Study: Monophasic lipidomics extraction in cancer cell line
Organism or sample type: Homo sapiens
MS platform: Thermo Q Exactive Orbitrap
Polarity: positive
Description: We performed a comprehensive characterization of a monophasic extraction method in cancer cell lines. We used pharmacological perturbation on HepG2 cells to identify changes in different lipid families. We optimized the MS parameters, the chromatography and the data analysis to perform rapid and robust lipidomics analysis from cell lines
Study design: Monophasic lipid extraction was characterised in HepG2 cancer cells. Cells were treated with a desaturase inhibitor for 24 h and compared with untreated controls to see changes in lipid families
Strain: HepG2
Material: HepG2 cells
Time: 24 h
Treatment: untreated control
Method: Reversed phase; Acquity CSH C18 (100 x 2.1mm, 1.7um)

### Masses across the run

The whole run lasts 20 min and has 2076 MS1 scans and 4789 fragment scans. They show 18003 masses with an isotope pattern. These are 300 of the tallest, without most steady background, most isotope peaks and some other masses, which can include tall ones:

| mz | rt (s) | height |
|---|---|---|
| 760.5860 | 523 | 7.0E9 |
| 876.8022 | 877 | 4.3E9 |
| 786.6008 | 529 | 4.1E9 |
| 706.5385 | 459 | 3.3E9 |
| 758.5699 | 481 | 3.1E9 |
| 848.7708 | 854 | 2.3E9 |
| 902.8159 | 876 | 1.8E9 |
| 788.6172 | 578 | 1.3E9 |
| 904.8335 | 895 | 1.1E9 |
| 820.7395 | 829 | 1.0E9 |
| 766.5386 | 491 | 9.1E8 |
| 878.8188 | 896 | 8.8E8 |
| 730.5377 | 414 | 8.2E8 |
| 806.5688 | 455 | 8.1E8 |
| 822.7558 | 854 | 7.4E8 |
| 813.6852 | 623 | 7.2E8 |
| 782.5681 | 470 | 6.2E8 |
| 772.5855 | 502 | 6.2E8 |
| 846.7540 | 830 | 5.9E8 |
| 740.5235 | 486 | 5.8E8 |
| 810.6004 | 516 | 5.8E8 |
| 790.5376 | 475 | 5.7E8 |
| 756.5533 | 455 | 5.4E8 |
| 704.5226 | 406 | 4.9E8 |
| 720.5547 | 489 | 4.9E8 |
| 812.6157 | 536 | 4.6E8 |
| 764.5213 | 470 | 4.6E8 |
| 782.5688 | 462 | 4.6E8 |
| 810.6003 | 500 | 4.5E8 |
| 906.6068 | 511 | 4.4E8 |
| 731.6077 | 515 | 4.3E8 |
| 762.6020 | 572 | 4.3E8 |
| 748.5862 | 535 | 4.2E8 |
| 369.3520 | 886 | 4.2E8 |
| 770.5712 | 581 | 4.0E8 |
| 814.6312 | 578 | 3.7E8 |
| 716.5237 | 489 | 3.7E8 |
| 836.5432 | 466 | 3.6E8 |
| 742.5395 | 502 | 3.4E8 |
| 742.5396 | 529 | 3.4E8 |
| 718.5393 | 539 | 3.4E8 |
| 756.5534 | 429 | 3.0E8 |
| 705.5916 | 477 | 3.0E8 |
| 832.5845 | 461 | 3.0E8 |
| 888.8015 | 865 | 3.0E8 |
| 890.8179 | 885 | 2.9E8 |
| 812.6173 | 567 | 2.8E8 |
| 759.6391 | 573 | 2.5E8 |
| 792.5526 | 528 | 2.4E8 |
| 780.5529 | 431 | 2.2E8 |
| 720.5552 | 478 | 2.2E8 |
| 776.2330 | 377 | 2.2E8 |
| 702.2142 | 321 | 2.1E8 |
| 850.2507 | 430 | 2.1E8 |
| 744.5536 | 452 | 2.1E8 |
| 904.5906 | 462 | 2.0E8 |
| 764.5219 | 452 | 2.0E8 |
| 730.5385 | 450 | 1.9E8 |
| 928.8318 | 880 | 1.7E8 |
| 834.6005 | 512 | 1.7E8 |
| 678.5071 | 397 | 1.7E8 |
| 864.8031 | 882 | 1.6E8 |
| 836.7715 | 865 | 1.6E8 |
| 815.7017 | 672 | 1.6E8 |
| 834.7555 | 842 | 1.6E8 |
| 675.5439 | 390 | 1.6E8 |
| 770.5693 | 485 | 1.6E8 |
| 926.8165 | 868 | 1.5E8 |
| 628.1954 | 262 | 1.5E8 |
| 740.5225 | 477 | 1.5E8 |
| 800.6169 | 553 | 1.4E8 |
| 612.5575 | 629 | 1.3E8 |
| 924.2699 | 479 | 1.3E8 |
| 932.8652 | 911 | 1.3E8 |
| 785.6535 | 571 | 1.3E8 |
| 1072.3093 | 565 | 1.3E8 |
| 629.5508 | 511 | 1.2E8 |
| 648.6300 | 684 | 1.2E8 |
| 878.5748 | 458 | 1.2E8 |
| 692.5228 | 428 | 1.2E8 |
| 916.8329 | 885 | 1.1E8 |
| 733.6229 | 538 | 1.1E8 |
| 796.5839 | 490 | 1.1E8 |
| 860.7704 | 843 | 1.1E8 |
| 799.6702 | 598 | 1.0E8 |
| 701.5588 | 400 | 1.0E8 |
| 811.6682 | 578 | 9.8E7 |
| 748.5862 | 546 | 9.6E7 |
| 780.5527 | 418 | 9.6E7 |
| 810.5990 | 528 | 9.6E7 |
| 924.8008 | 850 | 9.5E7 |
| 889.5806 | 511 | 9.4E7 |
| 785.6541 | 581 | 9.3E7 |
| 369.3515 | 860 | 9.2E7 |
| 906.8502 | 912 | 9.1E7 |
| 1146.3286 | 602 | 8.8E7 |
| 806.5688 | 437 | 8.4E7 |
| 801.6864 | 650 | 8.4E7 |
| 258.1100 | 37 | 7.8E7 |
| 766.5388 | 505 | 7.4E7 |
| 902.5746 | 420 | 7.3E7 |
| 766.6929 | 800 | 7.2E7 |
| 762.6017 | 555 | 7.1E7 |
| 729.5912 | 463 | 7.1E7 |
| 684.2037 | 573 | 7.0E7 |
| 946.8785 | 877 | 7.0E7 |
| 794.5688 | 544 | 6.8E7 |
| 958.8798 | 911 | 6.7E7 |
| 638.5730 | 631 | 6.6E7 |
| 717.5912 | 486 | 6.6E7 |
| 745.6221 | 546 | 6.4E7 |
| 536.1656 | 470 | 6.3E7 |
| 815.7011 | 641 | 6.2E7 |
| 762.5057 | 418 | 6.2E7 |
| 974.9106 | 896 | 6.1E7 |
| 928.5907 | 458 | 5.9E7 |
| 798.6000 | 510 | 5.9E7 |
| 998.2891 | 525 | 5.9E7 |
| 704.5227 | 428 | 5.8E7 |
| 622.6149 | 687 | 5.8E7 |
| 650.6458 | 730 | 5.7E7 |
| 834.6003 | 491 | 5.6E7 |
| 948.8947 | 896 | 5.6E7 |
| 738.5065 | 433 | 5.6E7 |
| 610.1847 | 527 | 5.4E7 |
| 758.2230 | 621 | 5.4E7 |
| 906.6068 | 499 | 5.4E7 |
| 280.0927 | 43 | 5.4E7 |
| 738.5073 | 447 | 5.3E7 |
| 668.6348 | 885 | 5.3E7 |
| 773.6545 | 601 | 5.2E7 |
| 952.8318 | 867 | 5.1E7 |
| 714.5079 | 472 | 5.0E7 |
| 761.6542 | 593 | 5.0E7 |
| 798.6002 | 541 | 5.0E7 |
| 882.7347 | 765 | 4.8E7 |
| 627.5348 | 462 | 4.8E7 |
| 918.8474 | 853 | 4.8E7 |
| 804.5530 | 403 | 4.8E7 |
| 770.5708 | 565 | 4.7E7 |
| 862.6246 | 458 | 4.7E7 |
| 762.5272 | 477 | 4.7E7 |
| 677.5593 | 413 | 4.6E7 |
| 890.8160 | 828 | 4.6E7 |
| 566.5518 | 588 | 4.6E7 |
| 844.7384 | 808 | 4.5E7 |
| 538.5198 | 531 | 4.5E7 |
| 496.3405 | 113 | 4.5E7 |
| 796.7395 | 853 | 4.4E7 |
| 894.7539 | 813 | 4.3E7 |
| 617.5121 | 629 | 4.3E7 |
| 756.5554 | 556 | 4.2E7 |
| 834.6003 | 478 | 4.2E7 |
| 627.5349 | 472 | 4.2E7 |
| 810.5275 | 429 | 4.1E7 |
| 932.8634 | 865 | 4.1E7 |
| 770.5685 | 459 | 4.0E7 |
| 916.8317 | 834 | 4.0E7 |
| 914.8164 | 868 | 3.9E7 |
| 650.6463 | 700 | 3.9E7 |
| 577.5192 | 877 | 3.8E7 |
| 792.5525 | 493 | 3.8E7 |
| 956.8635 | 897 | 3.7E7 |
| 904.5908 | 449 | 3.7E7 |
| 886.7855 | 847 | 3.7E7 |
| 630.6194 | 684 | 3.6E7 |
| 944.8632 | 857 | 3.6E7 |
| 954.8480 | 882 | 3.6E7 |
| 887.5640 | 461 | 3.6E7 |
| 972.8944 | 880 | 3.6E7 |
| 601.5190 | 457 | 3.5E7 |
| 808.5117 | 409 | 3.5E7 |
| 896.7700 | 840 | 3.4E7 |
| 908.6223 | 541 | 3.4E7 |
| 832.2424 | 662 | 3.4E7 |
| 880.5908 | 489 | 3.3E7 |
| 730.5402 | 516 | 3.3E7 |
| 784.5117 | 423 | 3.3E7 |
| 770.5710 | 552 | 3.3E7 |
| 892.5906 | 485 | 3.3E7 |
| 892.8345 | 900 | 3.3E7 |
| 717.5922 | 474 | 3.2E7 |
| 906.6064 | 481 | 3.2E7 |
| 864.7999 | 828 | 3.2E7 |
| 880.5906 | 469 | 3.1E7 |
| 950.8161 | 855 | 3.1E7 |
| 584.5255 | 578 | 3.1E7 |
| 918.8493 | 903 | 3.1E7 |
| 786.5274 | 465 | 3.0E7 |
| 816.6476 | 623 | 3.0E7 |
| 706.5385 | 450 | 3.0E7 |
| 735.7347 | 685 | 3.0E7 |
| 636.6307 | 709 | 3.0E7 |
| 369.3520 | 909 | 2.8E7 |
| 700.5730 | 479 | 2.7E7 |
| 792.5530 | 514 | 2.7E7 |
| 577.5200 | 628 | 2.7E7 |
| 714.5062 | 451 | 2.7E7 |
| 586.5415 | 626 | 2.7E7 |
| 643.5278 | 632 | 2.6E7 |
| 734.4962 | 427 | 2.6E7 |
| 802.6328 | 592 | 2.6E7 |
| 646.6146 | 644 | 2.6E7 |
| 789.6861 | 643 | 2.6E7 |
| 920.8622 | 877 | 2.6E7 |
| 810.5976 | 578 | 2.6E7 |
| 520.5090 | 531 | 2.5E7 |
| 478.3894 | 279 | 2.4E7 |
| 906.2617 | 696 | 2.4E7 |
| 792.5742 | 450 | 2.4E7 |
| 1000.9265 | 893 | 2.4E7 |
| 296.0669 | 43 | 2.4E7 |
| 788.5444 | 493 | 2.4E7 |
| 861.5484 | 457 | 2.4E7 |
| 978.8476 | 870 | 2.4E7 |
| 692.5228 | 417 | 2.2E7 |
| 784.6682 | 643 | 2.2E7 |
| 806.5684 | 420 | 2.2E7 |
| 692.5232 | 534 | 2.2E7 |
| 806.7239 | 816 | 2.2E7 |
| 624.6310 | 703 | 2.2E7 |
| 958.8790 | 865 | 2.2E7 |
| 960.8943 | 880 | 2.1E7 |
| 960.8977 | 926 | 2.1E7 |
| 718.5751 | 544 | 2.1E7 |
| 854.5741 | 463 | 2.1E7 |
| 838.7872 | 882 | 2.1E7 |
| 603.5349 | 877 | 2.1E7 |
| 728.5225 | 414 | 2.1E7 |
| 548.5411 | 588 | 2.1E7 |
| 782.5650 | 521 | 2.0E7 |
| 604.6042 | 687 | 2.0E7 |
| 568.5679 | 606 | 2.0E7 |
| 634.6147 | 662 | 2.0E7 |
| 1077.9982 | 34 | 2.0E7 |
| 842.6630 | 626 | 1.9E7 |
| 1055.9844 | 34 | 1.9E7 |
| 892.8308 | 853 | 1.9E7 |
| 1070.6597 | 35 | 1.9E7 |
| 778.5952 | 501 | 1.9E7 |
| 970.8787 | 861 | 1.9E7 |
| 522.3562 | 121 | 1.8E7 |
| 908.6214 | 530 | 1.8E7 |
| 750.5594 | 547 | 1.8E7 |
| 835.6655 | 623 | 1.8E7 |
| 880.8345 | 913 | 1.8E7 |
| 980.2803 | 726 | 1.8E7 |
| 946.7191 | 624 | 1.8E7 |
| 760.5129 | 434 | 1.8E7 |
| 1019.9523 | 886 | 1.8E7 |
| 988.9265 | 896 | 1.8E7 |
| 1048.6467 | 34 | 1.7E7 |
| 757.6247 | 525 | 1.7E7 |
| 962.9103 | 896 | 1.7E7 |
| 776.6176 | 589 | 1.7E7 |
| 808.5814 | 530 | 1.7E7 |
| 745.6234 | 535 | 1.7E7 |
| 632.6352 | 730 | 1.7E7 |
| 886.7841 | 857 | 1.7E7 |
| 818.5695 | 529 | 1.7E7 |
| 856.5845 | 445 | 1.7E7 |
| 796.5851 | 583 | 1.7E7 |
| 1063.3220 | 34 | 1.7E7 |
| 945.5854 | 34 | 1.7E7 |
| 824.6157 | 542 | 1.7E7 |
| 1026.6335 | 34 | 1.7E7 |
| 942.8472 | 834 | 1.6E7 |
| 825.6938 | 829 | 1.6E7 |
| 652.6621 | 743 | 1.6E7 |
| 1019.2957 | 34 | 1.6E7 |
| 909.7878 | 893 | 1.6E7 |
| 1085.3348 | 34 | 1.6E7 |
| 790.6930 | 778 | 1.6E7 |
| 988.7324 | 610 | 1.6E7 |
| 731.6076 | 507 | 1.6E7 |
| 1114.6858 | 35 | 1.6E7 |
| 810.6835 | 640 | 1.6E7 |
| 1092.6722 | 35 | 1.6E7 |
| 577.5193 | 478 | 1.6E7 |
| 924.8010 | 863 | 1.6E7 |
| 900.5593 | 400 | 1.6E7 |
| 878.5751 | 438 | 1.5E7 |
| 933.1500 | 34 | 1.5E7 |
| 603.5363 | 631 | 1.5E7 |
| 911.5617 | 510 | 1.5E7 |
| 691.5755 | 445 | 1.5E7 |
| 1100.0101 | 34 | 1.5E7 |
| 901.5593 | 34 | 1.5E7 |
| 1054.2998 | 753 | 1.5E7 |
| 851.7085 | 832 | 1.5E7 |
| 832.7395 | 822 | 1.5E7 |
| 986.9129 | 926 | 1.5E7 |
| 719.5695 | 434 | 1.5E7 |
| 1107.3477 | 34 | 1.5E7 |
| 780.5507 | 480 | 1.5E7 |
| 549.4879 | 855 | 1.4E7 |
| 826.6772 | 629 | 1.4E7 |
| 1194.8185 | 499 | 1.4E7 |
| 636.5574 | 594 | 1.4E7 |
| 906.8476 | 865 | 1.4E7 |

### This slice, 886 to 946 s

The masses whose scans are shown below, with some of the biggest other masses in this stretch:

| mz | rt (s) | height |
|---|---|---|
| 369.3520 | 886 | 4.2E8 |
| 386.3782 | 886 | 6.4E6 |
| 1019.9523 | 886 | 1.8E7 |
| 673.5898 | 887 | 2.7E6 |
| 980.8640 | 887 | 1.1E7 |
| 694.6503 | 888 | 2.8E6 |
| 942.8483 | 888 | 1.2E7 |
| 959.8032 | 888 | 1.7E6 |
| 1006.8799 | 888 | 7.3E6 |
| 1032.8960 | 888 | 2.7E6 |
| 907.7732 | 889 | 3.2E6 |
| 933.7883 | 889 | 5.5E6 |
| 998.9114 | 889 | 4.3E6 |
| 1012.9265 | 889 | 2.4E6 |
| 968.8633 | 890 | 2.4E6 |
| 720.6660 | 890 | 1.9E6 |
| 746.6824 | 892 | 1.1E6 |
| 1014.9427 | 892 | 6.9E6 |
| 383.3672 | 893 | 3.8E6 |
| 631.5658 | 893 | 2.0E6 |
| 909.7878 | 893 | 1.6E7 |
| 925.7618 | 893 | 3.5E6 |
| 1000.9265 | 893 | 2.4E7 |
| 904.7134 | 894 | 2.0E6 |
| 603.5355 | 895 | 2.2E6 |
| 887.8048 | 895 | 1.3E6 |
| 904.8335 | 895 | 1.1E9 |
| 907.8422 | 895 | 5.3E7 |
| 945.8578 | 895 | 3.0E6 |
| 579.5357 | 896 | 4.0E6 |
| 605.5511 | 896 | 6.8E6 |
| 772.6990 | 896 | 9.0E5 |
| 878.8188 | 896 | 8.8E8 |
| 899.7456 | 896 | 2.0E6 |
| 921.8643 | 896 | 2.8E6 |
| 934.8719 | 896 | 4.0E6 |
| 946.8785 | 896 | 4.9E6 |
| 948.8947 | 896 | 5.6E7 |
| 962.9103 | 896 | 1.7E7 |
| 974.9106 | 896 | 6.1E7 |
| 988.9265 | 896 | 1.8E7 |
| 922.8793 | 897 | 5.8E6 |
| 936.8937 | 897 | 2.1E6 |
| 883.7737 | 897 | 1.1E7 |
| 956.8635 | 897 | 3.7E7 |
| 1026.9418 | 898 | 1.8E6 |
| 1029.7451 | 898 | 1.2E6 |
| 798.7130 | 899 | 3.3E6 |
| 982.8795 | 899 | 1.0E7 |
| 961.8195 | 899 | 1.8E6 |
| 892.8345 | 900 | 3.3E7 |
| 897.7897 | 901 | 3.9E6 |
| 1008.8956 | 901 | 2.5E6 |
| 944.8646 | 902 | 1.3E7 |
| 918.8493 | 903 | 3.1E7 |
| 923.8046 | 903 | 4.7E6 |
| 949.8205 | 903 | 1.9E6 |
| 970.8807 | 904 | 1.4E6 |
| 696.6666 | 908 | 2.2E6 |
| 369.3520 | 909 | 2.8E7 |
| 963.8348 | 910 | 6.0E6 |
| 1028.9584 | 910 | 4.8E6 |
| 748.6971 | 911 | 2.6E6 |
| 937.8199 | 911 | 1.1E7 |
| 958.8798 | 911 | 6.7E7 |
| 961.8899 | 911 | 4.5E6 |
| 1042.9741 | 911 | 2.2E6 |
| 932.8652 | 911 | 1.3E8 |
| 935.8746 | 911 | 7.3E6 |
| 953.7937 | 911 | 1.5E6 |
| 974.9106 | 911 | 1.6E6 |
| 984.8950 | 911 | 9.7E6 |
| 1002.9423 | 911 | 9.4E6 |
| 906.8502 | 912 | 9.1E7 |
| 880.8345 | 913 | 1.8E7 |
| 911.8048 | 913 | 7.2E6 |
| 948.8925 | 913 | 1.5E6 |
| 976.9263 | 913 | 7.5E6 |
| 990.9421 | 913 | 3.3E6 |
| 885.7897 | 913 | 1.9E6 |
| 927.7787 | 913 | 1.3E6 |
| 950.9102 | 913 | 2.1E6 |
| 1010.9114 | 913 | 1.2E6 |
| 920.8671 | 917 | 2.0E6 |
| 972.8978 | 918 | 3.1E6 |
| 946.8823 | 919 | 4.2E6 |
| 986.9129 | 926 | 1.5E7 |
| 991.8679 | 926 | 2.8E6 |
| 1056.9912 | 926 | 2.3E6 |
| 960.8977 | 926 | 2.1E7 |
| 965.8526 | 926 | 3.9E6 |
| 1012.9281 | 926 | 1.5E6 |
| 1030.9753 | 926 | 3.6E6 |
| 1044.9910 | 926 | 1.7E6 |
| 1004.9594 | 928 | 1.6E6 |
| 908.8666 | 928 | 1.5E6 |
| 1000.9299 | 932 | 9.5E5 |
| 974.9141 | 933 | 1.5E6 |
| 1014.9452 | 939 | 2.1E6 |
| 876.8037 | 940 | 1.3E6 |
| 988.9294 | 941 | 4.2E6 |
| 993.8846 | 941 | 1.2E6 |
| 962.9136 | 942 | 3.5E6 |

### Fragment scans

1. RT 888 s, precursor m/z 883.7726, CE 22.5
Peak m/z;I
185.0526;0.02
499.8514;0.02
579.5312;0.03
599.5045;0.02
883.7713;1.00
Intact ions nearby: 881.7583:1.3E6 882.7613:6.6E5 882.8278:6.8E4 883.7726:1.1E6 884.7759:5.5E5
Best ion formula, uncertain: C55H104NaO6+. Likely class: Glycerolipids. This scan alone may not settle the call.
Peaks: m/z 599.5045 C37H68NaO4+; m/z 883.7713 precursor

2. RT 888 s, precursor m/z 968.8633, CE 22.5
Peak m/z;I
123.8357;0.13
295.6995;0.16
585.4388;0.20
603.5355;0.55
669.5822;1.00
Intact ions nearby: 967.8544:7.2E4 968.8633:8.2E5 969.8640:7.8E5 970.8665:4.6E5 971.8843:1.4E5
The ion is C62H114NO6+. Likely class: Glycerolipids.
Peaks: m/z 585.4388 C36H59NO5+•; m/z 603.5355 C39H71O4+; m/z 669.5822 C44H77O4+

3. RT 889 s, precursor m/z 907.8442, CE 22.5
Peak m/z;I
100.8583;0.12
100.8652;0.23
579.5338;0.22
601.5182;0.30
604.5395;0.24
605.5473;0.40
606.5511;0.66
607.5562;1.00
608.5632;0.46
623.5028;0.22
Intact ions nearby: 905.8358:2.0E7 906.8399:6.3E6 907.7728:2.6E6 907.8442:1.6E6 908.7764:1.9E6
The ion is C56H111N2O6+. This ion alone may not settle the call.
Peaks: m/z 579.5338 C37H71O4+; m/z 601.5182 C34H69N2O6+; m/z 608.5632 C38H74NO4+

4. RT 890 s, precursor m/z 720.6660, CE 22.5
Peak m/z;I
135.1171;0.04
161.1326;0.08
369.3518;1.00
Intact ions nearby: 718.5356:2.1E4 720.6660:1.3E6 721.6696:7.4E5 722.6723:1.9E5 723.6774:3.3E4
Lipid: CE 22:3 (C49H82O2, [M+NH4]+).
Peaks: m/z 135.1171 C10H15+; m/z 161.1326 C12H17+; m/z 369.3518 C27H45+

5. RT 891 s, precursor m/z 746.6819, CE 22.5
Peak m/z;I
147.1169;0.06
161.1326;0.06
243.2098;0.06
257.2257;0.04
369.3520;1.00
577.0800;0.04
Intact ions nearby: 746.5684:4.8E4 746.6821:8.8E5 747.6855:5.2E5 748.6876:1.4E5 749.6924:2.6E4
Fragments are those of a cholesteryl ester. Mass fits CE 24:4, C51H84O2, as [M+NH4]+.
Peaks: m/z 147.1169 C11H15+; m/z 161.1326 C12H17+; m/z 243.2098 C18H27+; m/z 257.2257 C19H29+; m/z 369.3520 C27H45+

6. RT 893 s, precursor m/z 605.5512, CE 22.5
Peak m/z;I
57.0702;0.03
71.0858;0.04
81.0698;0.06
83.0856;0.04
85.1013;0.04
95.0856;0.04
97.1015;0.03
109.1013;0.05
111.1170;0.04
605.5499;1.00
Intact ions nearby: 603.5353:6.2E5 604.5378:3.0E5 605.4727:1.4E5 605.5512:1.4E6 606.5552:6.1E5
Likely formula C39H74O5 ([M+H-H2O]+, ion C39H73O4+).
Peaks: m/z 57.0702 C4H9+; m/z 71.0858 C5H11+; m/z 81.0698 C6H9+; m/z 83.0856 C6H11+; m/z 85.1013 C6H13+; m/z 95.0856 C7H11+; m/z 97.1015 C7H13+; m/z 109.1013 C8H13+; m/z 111.1170 C8H15+; m/z 605.5499 precursor

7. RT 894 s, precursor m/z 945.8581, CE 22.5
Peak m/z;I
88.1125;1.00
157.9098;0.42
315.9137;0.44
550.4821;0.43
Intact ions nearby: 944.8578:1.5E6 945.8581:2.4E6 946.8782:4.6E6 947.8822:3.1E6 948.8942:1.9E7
The ion is C59H113N2O6+. This ion alone may not settle the call.
Peaks: m/z 88.1125 C5H14N+; m/z 550.4821 C34H64NO4+

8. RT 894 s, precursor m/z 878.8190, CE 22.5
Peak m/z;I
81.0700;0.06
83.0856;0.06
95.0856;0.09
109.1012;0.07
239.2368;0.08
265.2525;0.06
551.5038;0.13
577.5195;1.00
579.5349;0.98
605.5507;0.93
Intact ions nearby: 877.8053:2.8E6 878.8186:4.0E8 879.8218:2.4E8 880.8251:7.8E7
Comes out with scan 1, and together they fit one molecule, C55H104O6, as [M+Na]+ there and [M+NH4]+ here. Level 3: TG 52:1 | C55H104O6 | [M+NH4]+.
Peaks: m/z 81.0700 C6H9+; m/z 83.0856 C6H11+; m/z 95.0856 C7H11+; m/z 109.1012 C8H13+; m/z 239.2368 C16H31O+; m/z 265.2525 C18H33O+; m/z 551.5038 C35H67O4+; m/z 577.5195 C37H69O4+; m/z 579.5349 C37H71O4+; m/z 605.5507 C39H73O4+

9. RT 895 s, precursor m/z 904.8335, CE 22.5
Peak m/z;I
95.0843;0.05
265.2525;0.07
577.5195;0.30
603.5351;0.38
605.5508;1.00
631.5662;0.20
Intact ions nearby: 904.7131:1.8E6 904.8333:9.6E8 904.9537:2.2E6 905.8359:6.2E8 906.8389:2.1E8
triacylglycerol; TG 54:2; C57H106O6; [M+NH4]+.
Peaks: m/z 265.2525 C18H33O+; m/z 577.5195 C37H69O4+; m/z 603.5351 C39H71O4+; m/z 605.5508 C39H73O4+; m/z 631.5662 C41H75O4+

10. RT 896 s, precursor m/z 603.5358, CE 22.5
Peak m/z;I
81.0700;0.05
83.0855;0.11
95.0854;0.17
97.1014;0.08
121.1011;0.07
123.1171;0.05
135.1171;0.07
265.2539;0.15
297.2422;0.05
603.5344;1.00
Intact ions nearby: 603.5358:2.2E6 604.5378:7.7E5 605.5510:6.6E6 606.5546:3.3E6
Likely formula C39H72O5 ([M+H-H2O]+, ion C39H71O4+). Likely class: Glycerolipids.
Peaks: m/z 81.0700 C6H9+; m/z 83.0855 C6H11+; m/z 95.0854 C7H11+; m/z 97.1014 C7H13+; m/z 121.1011 C9H13+; m/z 123.1171 C9H15+; m/z 135.1171 C10H15+; m/z 265.2539 C18H33O+; m/z 297.2422 C18H33O3+; m/z 603.5344 precursor

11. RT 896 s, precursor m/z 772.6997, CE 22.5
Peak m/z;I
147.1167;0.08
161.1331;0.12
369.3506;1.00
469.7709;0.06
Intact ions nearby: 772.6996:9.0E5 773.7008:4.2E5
Likely the lipid CE 26:5 (C53H86O2, [M+NH4]+).
Peaks: m/z 147.1167 C11H15+; m/z 161.1331 C12H17+; m/z 369.3506 C27H45+

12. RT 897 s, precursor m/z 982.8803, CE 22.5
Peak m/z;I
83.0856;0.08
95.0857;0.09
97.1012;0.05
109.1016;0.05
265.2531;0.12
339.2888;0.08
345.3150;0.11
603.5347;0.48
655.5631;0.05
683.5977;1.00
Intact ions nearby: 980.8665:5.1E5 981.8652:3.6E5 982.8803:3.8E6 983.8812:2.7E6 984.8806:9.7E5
[M+NH4]+ of TG 60:5, C63H112O6 (rule-based lipid annotation).
Peaks: m/z 83.0856 C6H11+; m/z 95.0857 C7H11+; m/z 97.1012 C7H13+; m/z 109.1016 C8H13+; m/z 265.2531 C18H33O+; m/z 339.2888 C21H39O3+; m/z 345.3150 C24H41O+; m/z 603.5347 C39H71O4+; m/z 655.5631 C43H75O4+; m/z 683.5977 C45H79O4+

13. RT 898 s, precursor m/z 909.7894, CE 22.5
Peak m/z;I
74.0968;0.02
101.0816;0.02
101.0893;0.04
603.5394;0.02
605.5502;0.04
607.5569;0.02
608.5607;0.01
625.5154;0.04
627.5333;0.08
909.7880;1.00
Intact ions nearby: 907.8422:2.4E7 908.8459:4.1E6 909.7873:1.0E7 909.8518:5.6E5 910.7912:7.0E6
Best ion formula, uncertain: C57H106NaO6+.
Peaks: m/z 625.5154 C39H70NaO4+; m/z 909.7880 precursor

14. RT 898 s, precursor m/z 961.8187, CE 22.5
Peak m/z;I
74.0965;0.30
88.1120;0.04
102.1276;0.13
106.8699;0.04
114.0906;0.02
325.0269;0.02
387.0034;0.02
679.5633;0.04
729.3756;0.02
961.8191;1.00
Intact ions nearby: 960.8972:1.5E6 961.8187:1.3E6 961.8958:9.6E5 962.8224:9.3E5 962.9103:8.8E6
The ion is C61H110NaO6+. This ion alone may not settle the call.

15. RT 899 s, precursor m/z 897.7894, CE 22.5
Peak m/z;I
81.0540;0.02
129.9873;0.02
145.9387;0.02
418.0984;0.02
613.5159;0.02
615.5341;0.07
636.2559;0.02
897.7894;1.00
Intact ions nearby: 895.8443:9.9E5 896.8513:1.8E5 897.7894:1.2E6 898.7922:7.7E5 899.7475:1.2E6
Best ion formula, uncertain: C58H105O6+. This scan alone may not settle the call.

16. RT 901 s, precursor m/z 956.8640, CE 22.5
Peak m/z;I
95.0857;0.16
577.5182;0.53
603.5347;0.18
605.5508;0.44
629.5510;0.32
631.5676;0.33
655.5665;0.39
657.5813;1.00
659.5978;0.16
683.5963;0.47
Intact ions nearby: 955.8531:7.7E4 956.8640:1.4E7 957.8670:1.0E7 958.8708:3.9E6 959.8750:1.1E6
Lipid: TG 58:4 (C61H110O6, [M+NH4]+).
Peaks: m/z 95.0857 C7H11+; m/z 577.5182 C37H69O4+; m/z 603.5347 C39H71O4+; m/z 605.5508 C39H73O4+; m/z 629.5510 C41H73O4+; m/z 631.5676 C41H75O4+; m/z 655.5665 C43H75O4+; m/z 657.5813 C43H77O4+; m/z 659.5978 C43H79O4+; m/z 683.5963 C45H79O4+

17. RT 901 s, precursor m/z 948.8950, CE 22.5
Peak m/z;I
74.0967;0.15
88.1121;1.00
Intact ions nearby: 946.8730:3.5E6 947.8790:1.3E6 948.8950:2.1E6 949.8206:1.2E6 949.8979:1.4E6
Best ion formula, uncertain: C60H118NO6+.

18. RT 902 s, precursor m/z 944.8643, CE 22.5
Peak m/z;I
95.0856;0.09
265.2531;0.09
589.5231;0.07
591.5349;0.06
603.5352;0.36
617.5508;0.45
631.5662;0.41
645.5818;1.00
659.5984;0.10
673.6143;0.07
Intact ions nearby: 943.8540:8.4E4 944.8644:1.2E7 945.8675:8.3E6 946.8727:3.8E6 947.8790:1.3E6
[M+NH4]+ of TG 57:3, C60H110O6 (rule-based lipid annotation). Sum composition; the individual chains are not resolved.
Peaks: m/z 95.0856 C7H11+; m/z 265.2531 C18H33O+; m/z 591.5349 C38H71O4+; m/z 603.5352 C39H71O4+; m/z 617.5508 C40H73O4+; m/z 631.5662 C41H75O4+; m/z 645.5818 C42H77O4+; m/z 659.5984 C43H79O4+; m/z 673.6143 C44H81O4+

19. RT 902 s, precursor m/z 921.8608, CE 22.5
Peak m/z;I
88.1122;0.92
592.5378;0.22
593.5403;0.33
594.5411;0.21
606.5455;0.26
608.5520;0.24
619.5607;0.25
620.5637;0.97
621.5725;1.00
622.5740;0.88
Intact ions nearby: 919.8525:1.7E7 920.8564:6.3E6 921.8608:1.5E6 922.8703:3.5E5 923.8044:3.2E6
The ion is C57H113N2O6+. This ion alone may not settle the call.
Peaks: m/z 88.1122 C5H14N+; m/z 606.5455 C38H72NO4+; m/z 619.5607 C35H75N2O6+; m/z 620.5637 C39H74NO4+; m/z 622.5740 C39H76NO4+

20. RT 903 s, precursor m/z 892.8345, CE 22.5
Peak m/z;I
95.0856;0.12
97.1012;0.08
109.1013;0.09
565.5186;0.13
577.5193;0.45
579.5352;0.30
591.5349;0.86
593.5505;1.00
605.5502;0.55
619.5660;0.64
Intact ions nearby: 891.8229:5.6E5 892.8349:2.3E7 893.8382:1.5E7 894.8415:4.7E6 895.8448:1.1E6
Level 3: TG 53:1 | C56H106O6 | [M+NH4]+.
Peaks: m/z 95.0856 C7H11+; m/z 97.1012 C7H13+; m/z 109.1013 C8H13+; m/z 565.5186 C36H69O4+; m/z 577.5193 C37H69O4+; m/z 579.5352 C37H71O4+; m/z 591.5349 C38H71O4+; m/z 593.5505 C38H73O4+; m/z 605.5502 C39H73O4+; m/z 619.5660 C40H75O4+

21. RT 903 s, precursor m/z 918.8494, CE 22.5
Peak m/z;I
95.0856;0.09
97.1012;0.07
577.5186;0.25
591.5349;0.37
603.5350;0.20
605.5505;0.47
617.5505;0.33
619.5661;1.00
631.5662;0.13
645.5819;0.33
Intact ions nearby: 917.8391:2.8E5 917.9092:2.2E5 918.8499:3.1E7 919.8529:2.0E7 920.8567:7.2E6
Level 3: TG 55:2 | C58H108O6 | [M+NH4]+.
Peaks: m/z 95.0856 C7H11+; m/z 97.1012 C7H13+; m/z 577.5186 C37H69O4+; m/z 591.5349 C38H71O4+; m/z 603.5350 C39H71O4+; m/z 605.5505 C39H73O4+; m/z 617.5505 C40H73O4+; m/z 619.5661 C40H75O4+; m/z 631.5662 C41H75O4+; m/z 645.5819 C42H77O4+

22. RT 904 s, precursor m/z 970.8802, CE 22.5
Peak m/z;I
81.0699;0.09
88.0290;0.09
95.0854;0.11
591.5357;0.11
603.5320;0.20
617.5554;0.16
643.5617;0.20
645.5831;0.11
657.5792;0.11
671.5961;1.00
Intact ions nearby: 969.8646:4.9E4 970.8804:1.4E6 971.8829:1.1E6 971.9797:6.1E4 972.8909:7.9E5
[M+NH4]+ of TG 59:4, C62H112O6 (rule-based lipid annotation).
Peaks: m/z 81.0699 C6H9+; m/z 95.0854 C7H11+; m/z 591.5357 C38H71O4+; m/z 603.5320 C39H71O4+; m/z 645.5831 C42H77O4+; m/z 657.5792 C43H77O4+; m/z 671.5961 C44H79O4+

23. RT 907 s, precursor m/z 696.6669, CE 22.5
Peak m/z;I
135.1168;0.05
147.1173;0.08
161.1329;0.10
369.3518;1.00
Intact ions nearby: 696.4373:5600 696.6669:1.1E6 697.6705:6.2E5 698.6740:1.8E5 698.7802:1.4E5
Lipid: CE 20:1 (C47H82O2, [M+NH4]+).
Peaks: m/z 135.1168 C10H15+; m/z 147.1173 C11H15+; m/z 161.1329 C12H17+; m/z 369.3518 C27H45+

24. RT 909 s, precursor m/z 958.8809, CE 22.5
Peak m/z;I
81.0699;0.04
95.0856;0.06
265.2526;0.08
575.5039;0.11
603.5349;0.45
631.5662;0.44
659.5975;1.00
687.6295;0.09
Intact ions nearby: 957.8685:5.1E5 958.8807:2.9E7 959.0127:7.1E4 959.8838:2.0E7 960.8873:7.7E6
Level 3: TG 58:3 | C61H112O6 | [M+NH4]+. Only the total of carbons and double bonds is known.
Peaks: m/z 81.0699 C6H9+; m/z 95.0856 C7H11+; m/z 265.2526 C18H33O+; m/z 575.5039 C37H67O4+; m/z 603.5349 C39H71O4+; m/z 631.5662 C41H75O4+; m/z 659.5975 C43H79O4+; m/z 687.6295 C45H83O4+

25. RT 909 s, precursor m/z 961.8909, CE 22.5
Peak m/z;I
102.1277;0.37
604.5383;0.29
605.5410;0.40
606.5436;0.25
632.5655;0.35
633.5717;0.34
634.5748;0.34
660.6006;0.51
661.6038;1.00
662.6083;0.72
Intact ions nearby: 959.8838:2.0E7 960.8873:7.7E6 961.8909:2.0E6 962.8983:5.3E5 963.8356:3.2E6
The ion is C60H117N2O6+. This ion alone may not settle the call.
Peaks: m/z 102.1277 C6H16N+; m/z 605.5410 C38H71NO4+•; m/z 606.5436 C38H72NO4+; m/z 633.5717 C40H75NO4+•; m/z 634.5748 C40H76NO4+; m/z 661.6038 C42H79NO4+•; m/z 662.6083 C42H80NO4+

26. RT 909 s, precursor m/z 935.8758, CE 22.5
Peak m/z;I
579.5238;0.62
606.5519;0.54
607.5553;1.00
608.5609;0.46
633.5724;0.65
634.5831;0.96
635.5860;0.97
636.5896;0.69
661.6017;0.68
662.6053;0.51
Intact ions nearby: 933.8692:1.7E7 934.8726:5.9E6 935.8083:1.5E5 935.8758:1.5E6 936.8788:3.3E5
The ion is C58H115N2O6+. This ion alone may not settle the call.
Peaks: m/z 633.5724 C40H75NO4+•; m/z 636.5896 C40H78NO4+; m/z 661.6017 C42H79NO4+•; m/z 662.6053 C42H80NO4+

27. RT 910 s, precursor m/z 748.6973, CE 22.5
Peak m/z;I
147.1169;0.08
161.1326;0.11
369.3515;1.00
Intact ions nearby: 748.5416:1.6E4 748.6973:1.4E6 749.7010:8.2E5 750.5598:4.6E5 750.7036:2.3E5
Level 3: CE 24:3 | C51H86O2 | [M+NH4]+. The chain is known only by its carbons and double bonds.
Peaks: m/z 147.1169 C11H15+; m/z 161.1326 C12H17+; m/z 369.3515 C27H45+

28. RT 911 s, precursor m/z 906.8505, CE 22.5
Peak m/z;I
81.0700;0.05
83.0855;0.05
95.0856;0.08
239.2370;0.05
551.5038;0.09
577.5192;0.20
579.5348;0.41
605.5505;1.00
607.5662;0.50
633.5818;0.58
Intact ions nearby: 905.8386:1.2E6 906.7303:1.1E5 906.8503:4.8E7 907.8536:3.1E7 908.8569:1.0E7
Level 3: TG 54:1 | C57H108O6 | [M+NH4]+.
Peaks: m/z 81.0700 C6H9+; m/z 83.0855 C6H11+; m/z 95.0856 C7H11+; m/z 239.2370 C16H31O+; m/z 551.5038 C35H67O4+; m/z 577.5192 C37H69O4+; m/z 579.5348 C37H71O4+; m/z 605.5505 C39H73O4+; m/z 607.5662 C39H75O4+; m/z 633.5818 C41H77O4+

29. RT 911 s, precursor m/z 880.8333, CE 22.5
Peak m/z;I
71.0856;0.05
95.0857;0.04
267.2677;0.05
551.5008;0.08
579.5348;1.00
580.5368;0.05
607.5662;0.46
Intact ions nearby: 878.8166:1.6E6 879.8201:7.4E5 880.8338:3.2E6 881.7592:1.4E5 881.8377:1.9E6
triacylglycerol; TG 52:0; C55H106O6; [M+NH4]+. Sum composition; the individual chains are not resolved.
Peaks: m/z 71.0856 C5H11+; m/z 95.0857 C7H11+; m/z 267.2677 C18H35O+; m/z 551.5008 C35H67O4+; m/z 579.5348 C37H71O4+; m/z 607.5662 C39H75O4+

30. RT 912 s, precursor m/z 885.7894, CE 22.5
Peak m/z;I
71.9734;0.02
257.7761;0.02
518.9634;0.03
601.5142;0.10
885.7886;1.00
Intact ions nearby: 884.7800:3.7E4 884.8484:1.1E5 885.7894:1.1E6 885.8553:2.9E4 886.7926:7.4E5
Appears at about the same time as scan 29, and together they fit one molecule, C55H106O6, as [M+NH4]+ there and [M+Na]+ here. From this scan alone: Best ion formula, uncertain: C57H105O6+. This ion alone may not settle the call.

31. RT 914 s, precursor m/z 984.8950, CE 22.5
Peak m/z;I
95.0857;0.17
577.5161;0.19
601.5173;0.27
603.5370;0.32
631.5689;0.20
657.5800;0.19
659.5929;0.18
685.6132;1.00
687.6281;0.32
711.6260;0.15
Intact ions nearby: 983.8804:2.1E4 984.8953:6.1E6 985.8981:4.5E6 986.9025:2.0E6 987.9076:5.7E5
[M+NH4]+ of TG 60:4, C63H114O6 (rule-based lipid annotation).
Peaks: m/z 95.0857 C7H11+; m/z 577.5161 C37H69O4+; m/z 601.5173 C39H69O4+; m/z 603.5370 C39H71O4+; m/z 631.5689 C41H75O4+; m/z 657.5800 C43H77O4+; m/z 685.6132 C45H81O4+; m/z 687.6281 C45H83O4+; m/z 711.6260 C47H83O4+

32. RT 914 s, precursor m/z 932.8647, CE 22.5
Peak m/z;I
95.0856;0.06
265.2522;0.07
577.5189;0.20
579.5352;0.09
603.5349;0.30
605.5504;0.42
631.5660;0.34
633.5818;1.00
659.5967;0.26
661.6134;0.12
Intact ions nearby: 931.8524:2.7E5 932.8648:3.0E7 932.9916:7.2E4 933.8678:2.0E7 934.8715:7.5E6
[M+NH4]+ of TG 56:2, C59H110O6 (rule-based lipid annotation). Only the total of carbons and double bonds is known.
Peaks: m/z 95.0856 C7H11+; m/z 265.2522 C18H33O+; m/z 577.5189 C37H69O4+; m/z 579.5352 C37H71O4+; m/z 603.5349 C39H71O4+; m/z 605.5504 C39H73O4+; m/z 631.5660 C41H75O4+; m/z 633.5818 C41H77O4+; m/z 659.5967 C43H79O4+; m/z 661.6134 C43H81O4+

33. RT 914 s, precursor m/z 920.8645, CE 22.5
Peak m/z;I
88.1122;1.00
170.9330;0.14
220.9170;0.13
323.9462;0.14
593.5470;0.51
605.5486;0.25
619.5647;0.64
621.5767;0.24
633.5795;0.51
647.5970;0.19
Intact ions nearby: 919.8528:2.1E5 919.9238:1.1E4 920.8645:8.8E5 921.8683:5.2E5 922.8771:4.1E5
The ion is C58H114NO6+. This scan alone may not settle the call.
Peaks: m/z 593.5470 C38H73O4+; m/z 605.5486 C39H73O4+; m/z 619.5647 C40H75O4+; m/z 633.5795 C41H77O4+; m/z 647.5970 C42H79O4+

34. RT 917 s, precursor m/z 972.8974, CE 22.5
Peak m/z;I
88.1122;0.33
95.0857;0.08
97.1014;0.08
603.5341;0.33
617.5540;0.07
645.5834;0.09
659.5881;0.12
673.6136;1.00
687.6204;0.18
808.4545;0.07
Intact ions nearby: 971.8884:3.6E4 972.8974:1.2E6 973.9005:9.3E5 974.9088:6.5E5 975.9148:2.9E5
The ion is C62H118NO6+. Likely class: Glycerolipids.
Peaks: m/z 95.0857 C7H11+; m/z 97.1014 C7H13+; m/z 603.5341 C39H71O4+; m/z 617.5540 C40H73O4+; m/z 645.5834 C42H77O4+; m/z 659.5881 C42H77NO4+•; m/z 673.6136 C44H81O4+; m/z 687.6204 C44H81NO4+•

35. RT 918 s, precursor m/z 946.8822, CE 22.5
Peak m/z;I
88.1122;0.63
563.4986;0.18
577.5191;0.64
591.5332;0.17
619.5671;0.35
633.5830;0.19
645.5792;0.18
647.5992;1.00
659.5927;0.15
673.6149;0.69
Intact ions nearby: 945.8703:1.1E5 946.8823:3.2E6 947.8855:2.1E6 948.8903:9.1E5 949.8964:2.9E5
The ion is C60H116NO6+. Likely class: Glycerolipids.
Peaks: m/z 577.5191 C37H69O4+; m/z 591.5332 C38H71O4+; m/z 619.5671 C40H75O4+; m/z 633.5830 C41H77O4+; m/z 645.5792 C42H77O4+; m/z 647.5992 C42H79O4+; m/z 673.6149 C44H81O4+

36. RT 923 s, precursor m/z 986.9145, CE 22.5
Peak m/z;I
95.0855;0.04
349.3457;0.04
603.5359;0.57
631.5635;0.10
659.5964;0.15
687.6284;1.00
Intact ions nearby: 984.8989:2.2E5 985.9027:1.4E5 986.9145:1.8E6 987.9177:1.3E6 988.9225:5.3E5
[M+NH4]+ of TG 60:3, C63H116O6 (rule-based lipid annotation). Sum composition; the individual chains are not resolved.
Peaks: m/z 95.0855 C7H11+; m/z 349.3457 C24H45O+; m/z 603.5359 C39H71O4+; m/z 631.5635 C41H75O4+; m/z 659.5964 C43H79O4+; m/z 687.6284 C45H83O4+

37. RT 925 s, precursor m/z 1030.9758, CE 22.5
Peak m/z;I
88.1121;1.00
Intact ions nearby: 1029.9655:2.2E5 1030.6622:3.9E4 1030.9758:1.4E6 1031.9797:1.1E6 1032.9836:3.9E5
Best ion formula, uncertain: C66H128NO6+.

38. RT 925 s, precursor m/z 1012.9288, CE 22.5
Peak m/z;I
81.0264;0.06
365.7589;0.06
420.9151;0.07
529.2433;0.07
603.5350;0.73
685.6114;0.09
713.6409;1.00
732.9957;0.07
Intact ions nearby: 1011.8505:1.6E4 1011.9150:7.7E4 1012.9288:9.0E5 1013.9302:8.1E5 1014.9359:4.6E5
[M+NH4]+ of TG 62:4, C65H118O6 (rule-based lipid annotation).
Peaks: m/z 603.5350 C39H71O4+; m/z 685.6114 C45H81O4+; m/z 713.6409 C47H85O4+

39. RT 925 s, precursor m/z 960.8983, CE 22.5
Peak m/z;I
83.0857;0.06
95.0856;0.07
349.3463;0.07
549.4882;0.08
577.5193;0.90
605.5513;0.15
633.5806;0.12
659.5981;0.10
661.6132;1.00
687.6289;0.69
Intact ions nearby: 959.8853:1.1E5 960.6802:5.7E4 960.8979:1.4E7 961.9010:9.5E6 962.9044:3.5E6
[M+NH4]+ of TG 58:2, C61H114O6 (rule-based lipid annotation).
Peaks: m/z 83.0857 C6H11+; m/z 95.0856 C7H11+; m/z 349.3463 C24H45O+; m/z 549.4882 C35H65O4+; m/z 577.5193 C37H69O4+; m/z 605.5513 C39H73O4+; m/z 633.5806 C41H77O4+; m/z 659.5981 C43H79O4+; m/z 661.6132 C43H81O4+; m/z 687.6289 C45H83O4+

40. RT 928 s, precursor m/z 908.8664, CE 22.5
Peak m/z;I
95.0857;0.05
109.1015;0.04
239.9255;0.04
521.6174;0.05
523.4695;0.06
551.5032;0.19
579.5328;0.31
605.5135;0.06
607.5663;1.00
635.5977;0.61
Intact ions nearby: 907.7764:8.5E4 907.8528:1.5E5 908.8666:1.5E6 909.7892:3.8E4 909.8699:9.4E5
Level 3: TG 54:0 | C57H110O6 | [M+NH4]+. Sum composition; the individual chains are not resolved.
Peaks: m/z 95.0857 C7H11+; m/z 109.1015 C8H13+; m/z 523.4695 C33H63O4+; m/z 551.5032 C35H67O4+; m/z 579.5328 C37H71O4+; m/z 607.5663 C39H75O4+; m/z 635.5977 C41H79O4+

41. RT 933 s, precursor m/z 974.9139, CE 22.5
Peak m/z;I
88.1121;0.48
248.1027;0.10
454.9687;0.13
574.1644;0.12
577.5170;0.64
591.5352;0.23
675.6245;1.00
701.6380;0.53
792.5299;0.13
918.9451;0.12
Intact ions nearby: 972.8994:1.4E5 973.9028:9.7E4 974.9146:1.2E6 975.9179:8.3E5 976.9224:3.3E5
Level 4: C62H120NO6+.
Peaks: m/z 88.1121 C5H14N+; m/z 577.5170 C37H69O4+; m/z 591.5352 C38H71O4+

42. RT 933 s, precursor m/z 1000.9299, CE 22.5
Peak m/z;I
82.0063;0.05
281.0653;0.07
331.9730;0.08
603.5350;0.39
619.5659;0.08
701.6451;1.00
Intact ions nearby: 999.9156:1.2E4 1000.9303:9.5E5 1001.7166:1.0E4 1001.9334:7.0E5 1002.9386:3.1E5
Level 3: TG 61:3 | C64H118O6 | [M+NH4]+.
Peaks: m/z 603.5350 C39H71O4+; m/z 619.5659 C40H75O4+; m/z 701.6451 C46H85O4+

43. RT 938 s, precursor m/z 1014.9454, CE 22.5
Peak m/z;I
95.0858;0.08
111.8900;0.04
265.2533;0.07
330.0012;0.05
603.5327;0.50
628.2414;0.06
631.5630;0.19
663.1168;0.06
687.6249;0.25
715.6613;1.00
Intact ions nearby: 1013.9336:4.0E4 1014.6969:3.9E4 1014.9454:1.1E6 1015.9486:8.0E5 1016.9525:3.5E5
triacylglycerol; TG 62:3; C65H120O6; [M+NH4]+.
Peaks: m/z 95.0858 C7H11+; m/z 265.2533 C18H33O+; m/z 603.5327 C39H71O4+; m/z 631.5630 C41H75O4+; m/z 687.6249 C45H83O4+; m/z 715.6613 C47H87O4+

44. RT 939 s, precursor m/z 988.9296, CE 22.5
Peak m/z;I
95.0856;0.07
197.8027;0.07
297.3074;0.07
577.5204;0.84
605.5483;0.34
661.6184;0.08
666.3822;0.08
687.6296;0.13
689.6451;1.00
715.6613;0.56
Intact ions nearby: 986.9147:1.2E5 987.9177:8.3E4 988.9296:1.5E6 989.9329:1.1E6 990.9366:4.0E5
Lipid: TG 60:2 (C63H118O6, [M+NH4]+). Sum composition; the individual chains are not resolved.
Peaks: m/z 95.0856 C7H11+; m/z 577.5204 C37H69O4+; m/z 605.5483 C39H73O4+; m/z 687.6296 C45H83O4+; m/z 689.6451 C45H85O4+; m/z 715.6613 C47H87O4+

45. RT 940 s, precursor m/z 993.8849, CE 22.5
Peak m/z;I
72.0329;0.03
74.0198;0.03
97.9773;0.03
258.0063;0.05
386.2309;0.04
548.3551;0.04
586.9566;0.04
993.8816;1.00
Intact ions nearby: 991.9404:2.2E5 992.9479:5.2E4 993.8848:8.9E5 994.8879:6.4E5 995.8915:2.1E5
Elutes with scan 44, and the two masses fit one molecule, C63H118O6, as [M+NH4]+ there and [M+Na]+ here. The ion is then C63H118NaO6+.

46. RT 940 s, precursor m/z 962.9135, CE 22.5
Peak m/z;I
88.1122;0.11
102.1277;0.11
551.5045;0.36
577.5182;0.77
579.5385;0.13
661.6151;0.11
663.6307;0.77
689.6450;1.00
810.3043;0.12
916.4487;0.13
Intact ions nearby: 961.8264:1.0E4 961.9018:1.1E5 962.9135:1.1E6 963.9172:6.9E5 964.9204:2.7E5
The ion is C61H120NO6+.
Peaks: m/z 551.5045 C35H67O4+; m/z 577.5182 C37H69O4+; m/z 661.6151 C43H81O4+; m/z 663.6307 C43H83O4+; m/z 689.6450 C45H85O4+

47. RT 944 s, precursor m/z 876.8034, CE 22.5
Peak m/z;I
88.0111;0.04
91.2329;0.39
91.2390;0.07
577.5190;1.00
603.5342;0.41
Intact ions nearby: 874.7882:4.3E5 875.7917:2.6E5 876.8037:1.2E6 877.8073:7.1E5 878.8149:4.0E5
Best ion formula, uncertain: C55H106NO6+.
Peaks: m/z 577.5190 C37H69O4+; m/z 603.5342 C39H71O4+

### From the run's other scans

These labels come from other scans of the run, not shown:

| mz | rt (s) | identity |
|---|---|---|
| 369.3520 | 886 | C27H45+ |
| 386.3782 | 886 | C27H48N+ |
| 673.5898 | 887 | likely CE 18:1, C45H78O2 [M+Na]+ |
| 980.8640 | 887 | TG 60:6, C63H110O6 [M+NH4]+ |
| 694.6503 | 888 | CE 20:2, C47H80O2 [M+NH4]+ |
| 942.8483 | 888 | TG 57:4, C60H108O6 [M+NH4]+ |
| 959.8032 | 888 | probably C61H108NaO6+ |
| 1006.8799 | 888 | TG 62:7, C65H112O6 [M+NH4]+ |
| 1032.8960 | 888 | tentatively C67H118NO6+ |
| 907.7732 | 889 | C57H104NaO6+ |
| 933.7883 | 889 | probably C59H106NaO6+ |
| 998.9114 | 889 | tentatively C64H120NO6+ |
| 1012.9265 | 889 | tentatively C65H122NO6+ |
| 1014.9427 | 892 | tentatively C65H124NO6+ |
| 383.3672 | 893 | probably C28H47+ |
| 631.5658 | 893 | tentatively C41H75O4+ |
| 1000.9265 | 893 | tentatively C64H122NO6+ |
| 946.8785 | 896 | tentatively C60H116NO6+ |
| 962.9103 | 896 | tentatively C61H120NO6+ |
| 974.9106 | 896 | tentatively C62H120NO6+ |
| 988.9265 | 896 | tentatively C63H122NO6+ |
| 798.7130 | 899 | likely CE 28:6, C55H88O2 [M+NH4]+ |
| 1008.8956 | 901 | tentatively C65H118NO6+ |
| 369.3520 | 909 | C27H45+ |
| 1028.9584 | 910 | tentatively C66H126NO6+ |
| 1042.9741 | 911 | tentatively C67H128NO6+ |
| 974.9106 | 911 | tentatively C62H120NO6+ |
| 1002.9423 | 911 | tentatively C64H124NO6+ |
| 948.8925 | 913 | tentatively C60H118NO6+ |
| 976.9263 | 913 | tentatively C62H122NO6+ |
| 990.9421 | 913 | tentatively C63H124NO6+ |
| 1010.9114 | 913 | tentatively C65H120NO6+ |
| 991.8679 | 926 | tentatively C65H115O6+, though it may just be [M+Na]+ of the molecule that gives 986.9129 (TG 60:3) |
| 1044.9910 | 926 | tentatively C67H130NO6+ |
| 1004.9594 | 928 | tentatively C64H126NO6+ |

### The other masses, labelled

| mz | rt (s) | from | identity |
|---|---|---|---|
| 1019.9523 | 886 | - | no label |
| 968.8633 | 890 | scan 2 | C62H114NO6+ |
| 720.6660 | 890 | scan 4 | CE 22:3, C49H82O2 [M+NH4]+ |
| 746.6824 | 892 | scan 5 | CE 24:4, C51H84O2 [M+NH4]+ |
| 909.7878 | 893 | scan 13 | tentatively C57H106NaO6+, which with 925.7618 fits [M+Na]+ of C57H106O6 |
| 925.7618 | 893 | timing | probably [M+K]+ of the molecule that gives 909.7878 (tentatively C57H106O6) |
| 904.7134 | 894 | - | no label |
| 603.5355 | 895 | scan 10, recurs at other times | probably C39H72O5 [M+H-H2O]+ (perhaps background, or a peak's tail) |
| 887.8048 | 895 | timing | probably [M+H]+ of the molecule that gives 904.8335 (TG 54:2) |
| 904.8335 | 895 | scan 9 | TG 54:2, C57H106O6 [M+NH4]+ |
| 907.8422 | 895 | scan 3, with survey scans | probably an isotope peak of 904.8335, and not the ion that its scan alone suggests |
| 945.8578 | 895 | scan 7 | probably C59H113N2O6+ |
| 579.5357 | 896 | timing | probably an in-source fragment of the molecule that gives 878.8188 (TG 52:1) |
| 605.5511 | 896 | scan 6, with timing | C39H73O4+, probably an in-source fragment of the molecule that gives 904.8335 (TG 54:2) |
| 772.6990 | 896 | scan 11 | likely CE 26:5, C53H86O2 [M+NH4]+ |
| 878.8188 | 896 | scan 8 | TG 52:1, C55H104O6 [M+NH4]+ |
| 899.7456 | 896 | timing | probably [M+K]+ of the molecule that gives 878.8188 (TG 52:1) |
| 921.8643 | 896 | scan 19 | probably C57H113N2O6+ |
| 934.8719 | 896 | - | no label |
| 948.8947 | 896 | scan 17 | tentatively C60H118NO6+ |
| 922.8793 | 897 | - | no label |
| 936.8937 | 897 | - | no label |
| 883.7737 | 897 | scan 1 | tentatively C55H104NaO6+ |
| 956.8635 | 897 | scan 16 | TG 58:4, C61H110O6 [M+NH4]+ |
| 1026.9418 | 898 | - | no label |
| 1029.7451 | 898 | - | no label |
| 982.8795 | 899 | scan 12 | TG 60:5, C63H112O6 [M+NH4]+ |
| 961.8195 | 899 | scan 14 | probably C61H110NaO6+ |
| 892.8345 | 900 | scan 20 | TG 53:1, C56H106O6 [M+NH4]+ |
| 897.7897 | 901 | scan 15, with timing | tentatively C58H105O6+, though it may just be [M+Na]+ of the molecule that gives 892.8345 (TG 53:1) |
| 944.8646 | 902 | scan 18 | TG 57:3, C60H110O6 [M+NH4]+ |
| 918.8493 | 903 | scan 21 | TG 55:2, C58H108O6 [M+NH4]+ |
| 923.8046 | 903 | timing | probably [M+Na]+ of the molecule that gives 918.8493 (TG 55:2) |
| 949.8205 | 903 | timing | probably [M+Na]+ of the molecule that gives 944.8646 (TG 57:3) |
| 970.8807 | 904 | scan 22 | TG 59:4, C62H112O6 [M+NH4]+ |
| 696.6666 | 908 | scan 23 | CE 20:1, C47H82O2 [M+NH4]+ |
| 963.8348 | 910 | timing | probably [M+Na]+ of the molecule that gives 958.8798 (TG 58:3) |
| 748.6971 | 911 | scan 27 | CE 24:3, C51H86O2 [M+NH4]+ |
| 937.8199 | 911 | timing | probably [M+Na]+ of the molecule that gives 932.8652 (TG 56:2) |
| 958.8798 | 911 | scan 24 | TG 58:3, C61H112O6 [M+NH4]+ |
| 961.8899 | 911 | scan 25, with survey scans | probably an isotope peak of 958.8798, and not the ion that its scan alone suggests |
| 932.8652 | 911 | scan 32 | TG 56:2, C59H110O6 [M+NH4]+ |
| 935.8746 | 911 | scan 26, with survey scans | probably an isotope peak of 932.8652, and not the ion that its scan alone suggests |
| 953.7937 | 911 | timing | probably [M+K]+ of the molecule that gives 932.8652 (TG 56:2) |
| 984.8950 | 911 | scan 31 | TG 60:4, C63H114O6 [M+NH4]+ |
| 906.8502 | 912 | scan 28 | TG 54:1, C57H108O6 [M+NH4]+ |
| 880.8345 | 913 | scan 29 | TG 52:0, C55H106O6 [M+NH4]+ |
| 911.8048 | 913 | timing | probably [M+Na]+ of the molecule that gives 906.8502 (TG 54:1) |
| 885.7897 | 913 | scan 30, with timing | tentatively C57H105O6+, though it may just be [M+Na]+ of the molecule that gives 880.8345 (TG 52:0) |
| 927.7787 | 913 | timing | probably [M+K]+ of the molecule that gives 906.8502 (TG 54:1) |
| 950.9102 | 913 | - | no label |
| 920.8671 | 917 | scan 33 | probably C58H114NO6+ |
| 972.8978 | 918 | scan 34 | C62H118NO6+ |
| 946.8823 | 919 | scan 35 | C60H116NO6+ |
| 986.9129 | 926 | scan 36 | TG 60:3, C63H116O6 [M+NH4]+ |
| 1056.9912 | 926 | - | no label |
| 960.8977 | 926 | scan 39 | TG 58:2, C61H114O6 [M+NH4]+ |
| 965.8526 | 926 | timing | probably [M+Na]+ of the molecule that gives 960.8977 (TG 58:2) |
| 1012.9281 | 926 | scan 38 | TG 62:4, C65H118O6 [M+NH4]+ |
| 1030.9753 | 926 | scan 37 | tentatively C66H128NO6+ |
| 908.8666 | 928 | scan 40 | TG 54:0, C57H110O6 [M+NH4]+ |
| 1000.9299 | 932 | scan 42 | TG 61:3, C64H118O6 [M+NH4]+ |
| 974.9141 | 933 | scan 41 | C62H120NO6+ |
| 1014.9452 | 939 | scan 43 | TG 62:3, C65H120O6 [M+NH4]+ |
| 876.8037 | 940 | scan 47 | tentatively C55H106NO6+ |
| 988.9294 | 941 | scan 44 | TG 60:2, C63H118O6 [M+NH4]+ |
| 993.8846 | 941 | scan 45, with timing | probably [M+Na]+ of the molecule that gives 988.9294 (TG 60:2) |
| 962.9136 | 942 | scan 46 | C61H120NO6+ |

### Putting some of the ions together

- At 893 s, 2 masses probably come from one molecule, C57H106O6: 909.7878 [M+Na]+ and 925.7618 [M+K]+.
- At 895 s, 3 masses probably come from one molecule, TG 54:2 (C57H106O6): 904.8335 [M+NH4]+, 887.8048 [M+H]+ and 605.5511 fragment.
- At 896 s, 3 masses probably come from one molecule, TG 52:1 (C55H104O6): 878.8188 [M+NH4]+, 899.7456 [M+K]+ and 579.5357 fragment.
- At 902 s, 2 masses probably come from one molecule, TG 57:3 (C60H110O6): 944.8646 [M+NH4]+ and 949.8205 [M+Na]+.
- At 903 s, 2 masses probably come from one molecule, TG 55:2 (C58H108O6): 918.8493 [M+NH4]+ and 923.8046 [M+Na]+.
- At 911 s, 2 masses probably come from one molecule, TG 58:3 (C61H112O6): 958.8798 [M+NH4]+ and 963.8348 [M+Na]+.
- At 911 s, 3 masses probably come from one molecule, TG 56:2 (C59H110O6): 932.8652 [M+NH4]+, 937.8199 [M+Na]+ and 953.7937 [M+K]+.
- At 912 s, 3 masses probably come from one molecule, TG 54:1 (C57H108O6): 906.8502 [M+NH4]+, 911.8048 [M+Na]+ and 927.7787 [M+K]+.
- At 926 s, 2 masses probably come from one molecule, TG 58:2 (C61H114O6): 960.8977 [M+NH4]+ and 965.8526 [M+Na]+.
- At 941 s, 2 masses probably come from one molecule, TG 60:2 (C63H118O6): 988.9294 [M+NH4]+ and 993.8846 [M+Na]+.